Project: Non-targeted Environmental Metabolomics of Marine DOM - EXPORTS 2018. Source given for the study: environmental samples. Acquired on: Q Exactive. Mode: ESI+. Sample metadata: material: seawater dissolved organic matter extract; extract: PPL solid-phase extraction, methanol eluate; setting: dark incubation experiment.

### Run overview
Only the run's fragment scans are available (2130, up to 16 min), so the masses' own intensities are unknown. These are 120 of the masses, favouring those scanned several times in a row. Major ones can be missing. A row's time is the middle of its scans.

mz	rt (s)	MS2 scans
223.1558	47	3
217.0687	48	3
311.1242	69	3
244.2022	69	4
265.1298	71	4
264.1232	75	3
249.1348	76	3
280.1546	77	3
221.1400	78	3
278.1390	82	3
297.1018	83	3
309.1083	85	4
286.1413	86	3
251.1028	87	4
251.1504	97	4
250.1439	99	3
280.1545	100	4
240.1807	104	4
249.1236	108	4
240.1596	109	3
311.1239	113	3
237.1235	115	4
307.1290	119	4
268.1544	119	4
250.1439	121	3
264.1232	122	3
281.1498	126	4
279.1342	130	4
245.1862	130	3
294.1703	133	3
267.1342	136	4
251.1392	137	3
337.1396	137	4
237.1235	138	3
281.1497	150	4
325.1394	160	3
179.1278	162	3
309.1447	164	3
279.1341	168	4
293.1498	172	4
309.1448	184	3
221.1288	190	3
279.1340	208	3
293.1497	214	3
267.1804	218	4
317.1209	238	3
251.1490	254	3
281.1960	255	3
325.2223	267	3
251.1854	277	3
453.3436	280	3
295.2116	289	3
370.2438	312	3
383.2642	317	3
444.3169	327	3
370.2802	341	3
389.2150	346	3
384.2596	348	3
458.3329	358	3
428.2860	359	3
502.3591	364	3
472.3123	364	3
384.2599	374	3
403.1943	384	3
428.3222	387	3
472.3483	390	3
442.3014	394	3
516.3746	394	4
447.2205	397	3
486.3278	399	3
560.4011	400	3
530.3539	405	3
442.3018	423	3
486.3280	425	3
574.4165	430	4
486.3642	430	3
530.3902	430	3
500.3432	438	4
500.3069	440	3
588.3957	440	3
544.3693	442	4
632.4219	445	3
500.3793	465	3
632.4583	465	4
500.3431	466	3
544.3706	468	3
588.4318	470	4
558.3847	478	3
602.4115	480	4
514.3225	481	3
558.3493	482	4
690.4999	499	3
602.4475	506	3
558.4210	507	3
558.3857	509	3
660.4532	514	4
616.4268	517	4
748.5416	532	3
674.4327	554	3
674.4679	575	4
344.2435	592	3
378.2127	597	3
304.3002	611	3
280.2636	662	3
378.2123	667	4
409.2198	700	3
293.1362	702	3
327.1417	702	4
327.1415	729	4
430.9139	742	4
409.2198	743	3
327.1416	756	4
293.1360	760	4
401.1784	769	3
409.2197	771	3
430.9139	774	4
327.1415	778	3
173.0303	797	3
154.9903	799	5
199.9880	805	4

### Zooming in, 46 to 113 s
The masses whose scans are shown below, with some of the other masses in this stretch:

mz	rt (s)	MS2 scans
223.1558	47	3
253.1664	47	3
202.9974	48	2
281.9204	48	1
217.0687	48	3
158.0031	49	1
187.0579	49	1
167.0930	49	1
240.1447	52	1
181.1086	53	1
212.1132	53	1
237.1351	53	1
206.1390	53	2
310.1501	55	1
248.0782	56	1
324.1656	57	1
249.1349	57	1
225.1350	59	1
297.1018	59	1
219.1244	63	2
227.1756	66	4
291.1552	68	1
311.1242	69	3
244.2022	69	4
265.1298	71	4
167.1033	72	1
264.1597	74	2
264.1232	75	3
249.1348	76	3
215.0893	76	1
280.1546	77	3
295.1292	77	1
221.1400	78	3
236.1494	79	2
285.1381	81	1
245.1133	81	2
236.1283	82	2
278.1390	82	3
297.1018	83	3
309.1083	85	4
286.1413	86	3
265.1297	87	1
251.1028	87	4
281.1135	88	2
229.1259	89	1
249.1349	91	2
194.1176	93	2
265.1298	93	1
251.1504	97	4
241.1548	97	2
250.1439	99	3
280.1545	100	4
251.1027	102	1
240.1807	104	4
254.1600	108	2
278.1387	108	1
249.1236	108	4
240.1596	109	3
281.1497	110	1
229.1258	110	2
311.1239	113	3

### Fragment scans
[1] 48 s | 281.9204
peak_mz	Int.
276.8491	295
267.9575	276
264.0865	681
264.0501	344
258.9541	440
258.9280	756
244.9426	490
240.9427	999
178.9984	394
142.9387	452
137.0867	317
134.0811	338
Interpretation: Reads as inorganic or metal-containing ion. Estimated probability 0.80.

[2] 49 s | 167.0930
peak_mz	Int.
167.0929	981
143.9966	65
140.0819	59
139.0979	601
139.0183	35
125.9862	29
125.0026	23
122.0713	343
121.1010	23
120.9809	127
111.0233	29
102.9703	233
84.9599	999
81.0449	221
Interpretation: Tentative composition C7H11N4O+. This scan alone may not settle the call.

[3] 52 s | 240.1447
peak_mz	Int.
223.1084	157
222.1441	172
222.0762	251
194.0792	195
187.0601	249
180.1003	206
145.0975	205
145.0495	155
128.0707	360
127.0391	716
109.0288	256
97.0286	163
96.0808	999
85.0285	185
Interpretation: Tentative composition C9H22NO6+. Another ion of the same compound would help confirm this. Estimated probability 0.71.
Peak assignments:
  85.0285 C4H5O2+
  96.0808 C6H10N+
  97.0286 C5H5O2+
  109.0288 C6H5O2+
  127.0391 C6H7O3+
  128.0707 C6H10NO2+
  145.0495 C6H9O4+

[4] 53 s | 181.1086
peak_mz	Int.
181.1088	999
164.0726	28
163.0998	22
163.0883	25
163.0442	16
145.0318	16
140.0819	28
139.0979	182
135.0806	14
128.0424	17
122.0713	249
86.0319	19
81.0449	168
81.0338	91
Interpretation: [M+H]+ of C8H12N4O; a weak lead is N-[(4-amino-2-methylpyrimidin-5-yl)methyl]acetamide, CC(=O)NCc1cnc(C)nc1N or something close to it. Estimated probability 0.51.
Peak assignments:
  81.0338 C5H5O+
  81.0449 C4H5N2+
  122.0713 C6H8N3+ (loss of C2H5NO)
  139.0979 C6H11N4+ (loss of C2H2O)
  140.0819 C6H10N3O+ (loss of C2H3N)
  181.1088 C8H13N4O+ (precursor)
Ranked candidates for C8H12N4O [M+H]+:
  N-[(4-amino-2-methylpyrimidin-5-yl)methyl]acetamide, CC(=O)NCc1cnc(C)nc1N, p=29%
  other, p=71%

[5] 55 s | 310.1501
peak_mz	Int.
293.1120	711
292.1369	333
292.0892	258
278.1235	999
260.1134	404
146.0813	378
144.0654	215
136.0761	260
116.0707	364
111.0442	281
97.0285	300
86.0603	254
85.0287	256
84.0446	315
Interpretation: Tentative composition C12H24NO8+. Estimated probability 0.72.
Peak assignments:
  84.0446 C4H6NO+
  85.0287 C4H5O2+
  86.0603 C4H8NO+
  97.0285 C5H5O2+
  111.0442 C6H7O2+
  116.0707 C5H10NO2+
  136.0761 C8H10NO+
  144.0654 C6H10NO3+
  146.0813 C6H12NO3+
  260.1134 C11H18NO6+
  278.1235 C11H20NO7+ (loss of CH4O)

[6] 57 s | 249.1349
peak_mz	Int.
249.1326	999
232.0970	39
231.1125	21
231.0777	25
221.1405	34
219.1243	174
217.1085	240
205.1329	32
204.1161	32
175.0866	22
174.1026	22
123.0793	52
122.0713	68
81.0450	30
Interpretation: Mass differences fit CO to 221.1405, CH2O to 219.1243, CH4O to 217.1085. Formula candidates: C12H17N4O2+, score 0.79. Top candidate: [M+H]+ of C12H16N4O2. Assuming C12H17N4O2+: assigned ions: 219.1243 C11H15N4O+, 217.1085 C11H13N4O+, 175.0866 C10H11N2O+, 174.1026 C10H12N3+, 122.0713 C6H8N3+, 81.0450 C4H5N2+.

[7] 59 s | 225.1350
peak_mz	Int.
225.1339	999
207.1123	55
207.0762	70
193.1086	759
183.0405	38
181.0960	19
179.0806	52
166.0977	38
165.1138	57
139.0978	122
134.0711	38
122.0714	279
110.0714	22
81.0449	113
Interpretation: Tentative composition C10H17N4O2+. This spectrum alone may not be enough to confirm it. Estimated probability 0.66.
Peak assignments:
  81.0449 C4H5N2+
  122.0714 C6H8N3+
  134.0711 C7H8N3+ (loss of C3H9NO2)
  139.0978 C6H11N4+ (loss of C4H6O2)
  165.1138 C8H13N4+ (loss of C2H4O2)
  166.0977 C8H12N3O+ (loss of C2H5NO)
  179.0806 C9H11N2O2+ (loss of CH6N2)
  193.1086 C9H13N4O+ (loss of CH4O)
  225.1339 C10H17N4O2+ (precursor)

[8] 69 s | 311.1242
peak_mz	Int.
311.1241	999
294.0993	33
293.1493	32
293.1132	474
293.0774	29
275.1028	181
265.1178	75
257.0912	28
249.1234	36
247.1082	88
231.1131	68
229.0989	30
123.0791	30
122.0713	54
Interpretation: Ion C14H19N2O6+, likely [M+H]+ of C14H18N2O6; structure open. Estimated probability 0.86.
Peak assignments:
  231.1131 C13H15N2O2+ (loss of CH4O4)
  247.1082 C13H15N2O3+ (loss of CH2O2 + H2O)
  249.1234 C13H17N2O3+ (loss of CH2O3)
  257.0912 C14H13N2O3+ (loss of 3 H2O)
  265.1178 C13H17N2O4+ (loss of CH2O2)
  275.1028 C14H15N2O4+ (loss of 2 H2O)
  293.1132 C14H17N2O5+ (loss of H2O)
  311.1241 C14H19N2O6+ (precursor)

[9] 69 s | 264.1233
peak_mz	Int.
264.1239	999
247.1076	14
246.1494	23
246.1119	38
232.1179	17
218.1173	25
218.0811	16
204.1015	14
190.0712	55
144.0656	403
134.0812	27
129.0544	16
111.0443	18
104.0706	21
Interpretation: Ion C14H18NO4+, likely [M+H]+ of C14H17NO4; structure open. Estimated probability 0.76.
Peak assignments:
  104.0706 C4H10NO2+
  111.0443 C6H7O2+
  134.0812 C5H12NO3+
  144.0656 C6H10NO3+
  218.1173 C13H16NO2+ (loss of CH2O2)
  246.1119 C14H16NO3+ (loss of H2O)
  264.1239 C14H18NO4+ (precursor)
Ranked candidates for C14H17NO4 [M+H]+:
  2-morpholin-4-yl-4-oxo-4-phenylbutanoic acid, O=C(CC(C(=O)O)N1CCOCC1)c1ccccc1, p=31%
  other, p=69%

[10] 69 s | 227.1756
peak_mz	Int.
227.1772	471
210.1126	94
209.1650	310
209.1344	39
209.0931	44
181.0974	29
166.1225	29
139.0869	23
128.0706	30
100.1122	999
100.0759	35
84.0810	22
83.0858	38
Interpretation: Composition C12H23N2O2+; not identified further. Estimated probability 1.00.
Peak assignments:
  100.1122 C6H14N+
  209.1650 C12H21N2O+ (loss of H2O)
  227.1772 C12H23N2O2+ (precursor)

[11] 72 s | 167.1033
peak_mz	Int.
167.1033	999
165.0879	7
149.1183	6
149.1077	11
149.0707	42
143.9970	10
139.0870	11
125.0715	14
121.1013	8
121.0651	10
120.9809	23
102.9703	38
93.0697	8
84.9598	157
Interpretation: Small ions: 93.0697 C7H9+.

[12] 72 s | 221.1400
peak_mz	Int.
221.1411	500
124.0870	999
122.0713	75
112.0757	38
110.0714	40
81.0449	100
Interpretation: Ion C11H17N4O+, likely [M+H]+ of C11H16N4O; structure open. Estimated probability 0.76.
Peak assignments:
  81.0449 C4H5N2+
  110.0714 C5H8N3+
  122.0713 C6H8N3+ (loss of C5H9NO)
  124.0870 C6H10N3+ (loss of C5H7NO)
  221.1411 C11H17N4O+ (precursor)

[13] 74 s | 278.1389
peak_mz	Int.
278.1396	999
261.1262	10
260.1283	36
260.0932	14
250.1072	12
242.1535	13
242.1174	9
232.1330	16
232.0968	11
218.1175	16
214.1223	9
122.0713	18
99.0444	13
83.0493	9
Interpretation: Composition C15H20NO4+; not identified further. Estimated probability 0.98.
Peak assignments:
  83.0493 C5H7O+
  99.0444 C5H7O2+
  214.1223 C14H16NO+ (loss of CH2O2 + H2O)
  218.1175 C13H16NO2+ (loss of C2H4O2)
  232.0968 C13H14NO3+ (loss of C2H6O)
  232.1330 C14H18NO2+ (loss of CH2O2)
  242.1174 C15H16NO2+ (loss of 2 H2O)
  250.1072 C13H16NO4+ (loss of C2H4)
  260.1283 C15H18NO3+ (loss of H2O)
  278.1396 C15H20NO4+ (precursor)

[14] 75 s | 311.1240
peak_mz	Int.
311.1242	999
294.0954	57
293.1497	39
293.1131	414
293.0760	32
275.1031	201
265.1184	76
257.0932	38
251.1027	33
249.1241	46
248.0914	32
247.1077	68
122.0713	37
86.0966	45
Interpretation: Ion C14H19N2O6+, likely [M+H]+ of C14H18N2O6; structure open. Estimated probability 0.87.
Peak assignments:
  86.0966 C5H12N+
  247.1077 C13H15N2O3+ (loss of CH2O2 + H2O)
  248.0914 C13H14NO4+ (loss of CH5NO2)
  249.1241 C13H17N2O3+ (loss of CH2O3)
  251.1027 C12H15N2O4+ (loss of C2H4O2)
  265.1184 C13H17N2O4+ (loss of CH2O2)
  275.1031 C14H15N2O4+ (loss of 2 H2O)
  293.1131 C14H17N2O5+ (loss of H2O)
  311.1242 C14H19N2O6+ (precursor)

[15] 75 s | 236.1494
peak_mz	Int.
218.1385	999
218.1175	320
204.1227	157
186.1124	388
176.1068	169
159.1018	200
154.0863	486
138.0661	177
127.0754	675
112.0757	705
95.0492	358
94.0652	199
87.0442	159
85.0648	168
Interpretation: Composition C10H22NO5+; not identified further. Estimated probability 0.99.
Peak assignments:
  85.0648 C5H9O+
  87.0442 C4H7O2+
  94.0652 C6H8N+
  95.0492 C6H7O+
  112.0757 C6H10NO+
  127.0754 C7H11O2+
  154.0863 C8H12NO2+
  159.1018 C8H15O3+ (loss of C2H7NO2)
  186.1124 C9H16NO3+
  204.1227 C9H18NO4+ (loss of CH4O)
  218.1385 C10H20NO4+ (loss of H2O)

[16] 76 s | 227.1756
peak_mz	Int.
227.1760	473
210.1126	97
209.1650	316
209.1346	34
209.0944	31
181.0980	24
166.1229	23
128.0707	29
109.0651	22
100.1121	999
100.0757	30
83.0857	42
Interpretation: Composition C12H23N2O2+; not identified further. Estimated probability 1.00.
Peak assignments:
  83.0857 C6H11+
  100.1121 C6H14N+
  209.1650 C12H21N2O+ (loss of H2O)
  227.1760 C12H23N2O2+ (precursor)

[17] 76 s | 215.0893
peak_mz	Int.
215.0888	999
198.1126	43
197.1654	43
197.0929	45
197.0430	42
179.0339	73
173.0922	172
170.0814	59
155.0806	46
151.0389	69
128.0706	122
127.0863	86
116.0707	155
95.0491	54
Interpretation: Small ions: 173.0922 C7H13N2O3+, 170.0814 C8H12NO3+.

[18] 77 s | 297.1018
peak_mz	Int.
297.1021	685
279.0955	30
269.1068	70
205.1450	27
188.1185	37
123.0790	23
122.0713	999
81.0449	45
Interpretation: Tentative composition C12H17N4O3S+. Estimated probability 0.78.
Peak assignments:
  81.0449 C4H5N2+
  122.0713 C6H8N3+
  269.1068 C11H17N4O2S+ (loss of CO)
  297.1021 C12H17N4O3S+ (precursor)

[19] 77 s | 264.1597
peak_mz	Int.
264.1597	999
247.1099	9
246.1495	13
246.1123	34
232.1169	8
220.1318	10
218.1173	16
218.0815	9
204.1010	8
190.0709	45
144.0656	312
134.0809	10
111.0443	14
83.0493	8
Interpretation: Composition C15H22NO3+; not identified further. Estimated probability 0.94.
Peak assignments:
  111.0443 C6H7O2+
  144.0656 C6H10NO3+
  218.1173 C13H16NO2+ (loss of C2H6O)
  246.1495 C15H20NO2+ (loss of H2O)
  264.1597 C15H22NO3+ (precursor)

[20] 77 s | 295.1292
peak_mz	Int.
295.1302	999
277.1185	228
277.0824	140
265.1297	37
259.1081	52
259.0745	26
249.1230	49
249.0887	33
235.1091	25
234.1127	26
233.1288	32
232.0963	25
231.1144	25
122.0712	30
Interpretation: Composition C14H19N2O5+; not identified further. Estimated probability 1.00.
Peak assignments:
  232.0963 C13H14NO3+ (loss of CH5NO2)
  233.1288 C13H17N2O2+ (loss of CH2O3)
  234.1127 C13H16NO3+ (loss of CH3NO2)
  249.1230 C13H17N2O3+ (loss of CH2O2)
  259.1081 C14H15N2O3+ (loss of 2 H2O)
  277.1185 C14H17N2O4+ (loss of H2O)
  295.1302 C14H19N2O5+ (precursor)

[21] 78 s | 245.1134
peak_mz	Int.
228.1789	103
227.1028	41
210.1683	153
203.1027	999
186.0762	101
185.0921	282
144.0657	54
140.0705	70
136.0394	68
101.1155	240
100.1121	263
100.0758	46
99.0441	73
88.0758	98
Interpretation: Ion C10H17N2O5+, likely [M+H]+ of C10H16N2O5; structure open. Estimated probability 0.75.
Peak assignments:
  88.0758 C4H10NO+
  99.0441 C5H7O2+
  100.0758 C5H10NO+
  100.1121 C6H14N+
  136.0394 C7H6NO2+
  140.0705 C7H10NO2+
  144.0657 C6H10NO3+
  185.0921 C8H13N2O3+ (loss of C2H4O2)
  186.0762 C8H12NO4+ (loss of C2H5NO)
  203.1027 C8H15N2O4+ (loss of C2H2O)
  227.1028 C10H15N2O4+ (loss of H2O)

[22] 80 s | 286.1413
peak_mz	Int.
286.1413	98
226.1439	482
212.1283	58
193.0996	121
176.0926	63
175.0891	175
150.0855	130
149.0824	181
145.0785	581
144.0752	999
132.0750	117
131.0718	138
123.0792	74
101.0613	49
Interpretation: Composition C15H21NNaO3+; not identified further. Another ion of the same compound would help confirm this.

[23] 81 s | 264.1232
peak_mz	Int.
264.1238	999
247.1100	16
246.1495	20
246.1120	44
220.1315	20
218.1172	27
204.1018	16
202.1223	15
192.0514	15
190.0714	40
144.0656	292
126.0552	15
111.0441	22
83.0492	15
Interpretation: Composition C14H18NO4+; not identified further. Estimated probability 1.00.
Peak assignments:
  83.0492 C5H7O+
  111.0441 C6H7O2+
  126.0552 C6H8NO2+
  144.0656 C6H10NO3+
  202.1223 C13H16NO+ (loss of CH2O3)
  204.1018 C12H14NO2+ (loss of C2H4O2)
  218.1172 C13H16NO2+ (loss of CH2O2)
  246.1120 C14H16NO3+ (loss of H2O)
  264.1238 C14H18NO4+ (precursor)

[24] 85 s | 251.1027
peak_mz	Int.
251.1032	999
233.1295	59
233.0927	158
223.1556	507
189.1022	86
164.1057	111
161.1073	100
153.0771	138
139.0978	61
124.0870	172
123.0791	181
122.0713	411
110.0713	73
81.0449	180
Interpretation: Composition C12H15N2O4+; not identified further. This scan alone may not settle the call.

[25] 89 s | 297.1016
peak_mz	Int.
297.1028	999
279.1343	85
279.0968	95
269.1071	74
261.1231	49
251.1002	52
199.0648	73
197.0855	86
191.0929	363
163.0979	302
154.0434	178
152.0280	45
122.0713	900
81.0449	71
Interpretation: Ion C12H17N4O3S+, likely [M+H]+ of C12H16N4O3S; structure open. Estimated probability 0.72.
Peak assignments:
  81.0449 C4H5N2+
  122.0713 C6H8N3+
  152.0280 C6H6N3S+
  154.0434 C6H8N3S+
  163.0979 C8H11N4+
  191.0929 C9H11N4O+
  197.0855 C8H13N4S+
  199.0648 C7H11N4OS+ (loss of C5H6O2)
  269.1071 C11H17N4O2S+ (loss of CO)
  297.1028 C12H17N4O3S+ (precursor)

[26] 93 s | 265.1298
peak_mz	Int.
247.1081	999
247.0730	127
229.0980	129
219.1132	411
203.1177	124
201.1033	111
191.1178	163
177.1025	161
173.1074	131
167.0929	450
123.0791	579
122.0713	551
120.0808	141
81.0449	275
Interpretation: Small ions: 173.1074 C11H13N2+, 167.0929 C7H11N4O+, 122.0713 C6H8N3+, 120.0808 C8H10N+, 81.0449 C4H5N2+.

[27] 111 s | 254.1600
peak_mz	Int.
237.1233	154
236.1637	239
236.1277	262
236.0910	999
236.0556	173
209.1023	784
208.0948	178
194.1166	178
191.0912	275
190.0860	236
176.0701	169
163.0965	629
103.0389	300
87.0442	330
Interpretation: Ion C10H24NO6+, likely [M+NH4]+ of C10H20O6; structure open.

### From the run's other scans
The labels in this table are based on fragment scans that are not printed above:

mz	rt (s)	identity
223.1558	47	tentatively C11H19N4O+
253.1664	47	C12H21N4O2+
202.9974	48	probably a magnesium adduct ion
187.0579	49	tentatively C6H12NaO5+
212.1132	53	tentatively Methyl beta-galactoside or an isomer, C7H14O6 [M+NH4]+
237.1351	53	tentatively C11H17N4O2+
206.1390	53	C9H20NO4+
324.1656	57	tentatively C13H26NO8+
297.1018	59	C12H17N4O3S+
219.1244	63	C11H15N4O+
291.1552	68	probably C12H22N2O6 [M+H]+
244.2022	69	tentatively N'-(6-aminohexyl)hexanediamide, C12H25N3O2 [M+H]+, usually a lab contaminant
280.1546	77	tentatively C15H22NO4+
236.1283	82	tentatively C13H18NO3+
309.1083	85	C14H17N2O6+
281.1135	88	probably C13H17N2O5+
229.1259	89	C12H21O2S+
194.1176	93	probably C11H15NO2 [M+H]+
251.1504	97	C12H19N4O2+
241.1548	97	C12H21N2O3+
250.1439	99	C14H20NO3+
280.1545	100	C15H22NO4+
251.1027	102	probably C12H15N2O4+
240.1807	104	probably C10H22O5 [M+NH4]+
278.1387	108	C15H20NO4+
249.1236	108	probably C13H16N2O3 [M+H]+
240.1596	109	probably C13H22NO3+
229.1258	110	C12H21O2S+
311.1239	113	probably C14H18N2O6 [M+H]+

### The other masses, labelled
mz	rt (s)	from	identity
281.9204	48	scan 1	probably an inorganic or metal-containing ion
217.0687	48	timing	probably [M+Na]+ of the molecule that gives 212.1132 (tentatively Methyl beta-galactoside or an isomer)
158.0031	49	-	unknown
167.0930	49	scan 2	tentatively C7H11N4O+
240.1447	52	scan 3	tentatively C9H22NO6+
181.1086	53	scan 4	tentatively N-[(4-amino-2-methylpyrimidin-5-yl)methyl]acetamide or an isomer, C8H12N4O [M+H]+
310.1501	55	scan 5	tentatively C12H24NO8+
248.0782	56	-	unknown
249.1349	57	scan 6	unknown
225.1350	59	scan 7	tentatively C10H17N4O2+
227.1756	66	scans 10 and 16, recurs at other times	C12H23N2O2+ (perhaps background, or a peak's tail)
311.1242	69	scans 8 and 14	probably C14H18N2O6 [M+H]+
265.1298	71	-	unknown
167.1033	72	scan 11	unknown
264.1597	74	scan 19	C15H22NO3+
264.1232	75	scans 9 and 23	probably C14H17NO4 [M+H]+
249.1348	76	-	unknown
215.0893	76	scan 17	unknown
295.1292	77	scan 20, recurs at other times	C14H19N2O5+ (perhaps background, or a peak's tail)
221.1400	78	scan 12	probably C11H16N4O [M+H]+
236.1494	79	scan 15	C10H22NO5+
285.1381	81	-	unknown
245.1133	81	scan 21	probably C10H16N2O5 [M+H]+
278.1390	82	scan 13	C15H20NO4+
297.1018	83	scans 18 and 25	probably C12H16N4O3S [M+H]+
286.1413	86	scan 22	probably C15H21NNaO3+
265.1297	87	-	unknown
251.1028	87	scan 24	probably C12H15N2O4+
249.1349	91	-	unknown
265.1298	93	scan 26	unknown
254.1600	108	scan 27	probably C10H20O6 [M+NH4]+
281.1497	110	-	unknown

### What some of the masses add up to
- At 53 s, 2 masses probably come from one molecule, tentatively Methyl beta-galactoside or an isomer (C7H14O6): 212.1132 [M+NH4]+ and 217.0687 [M+Na]+.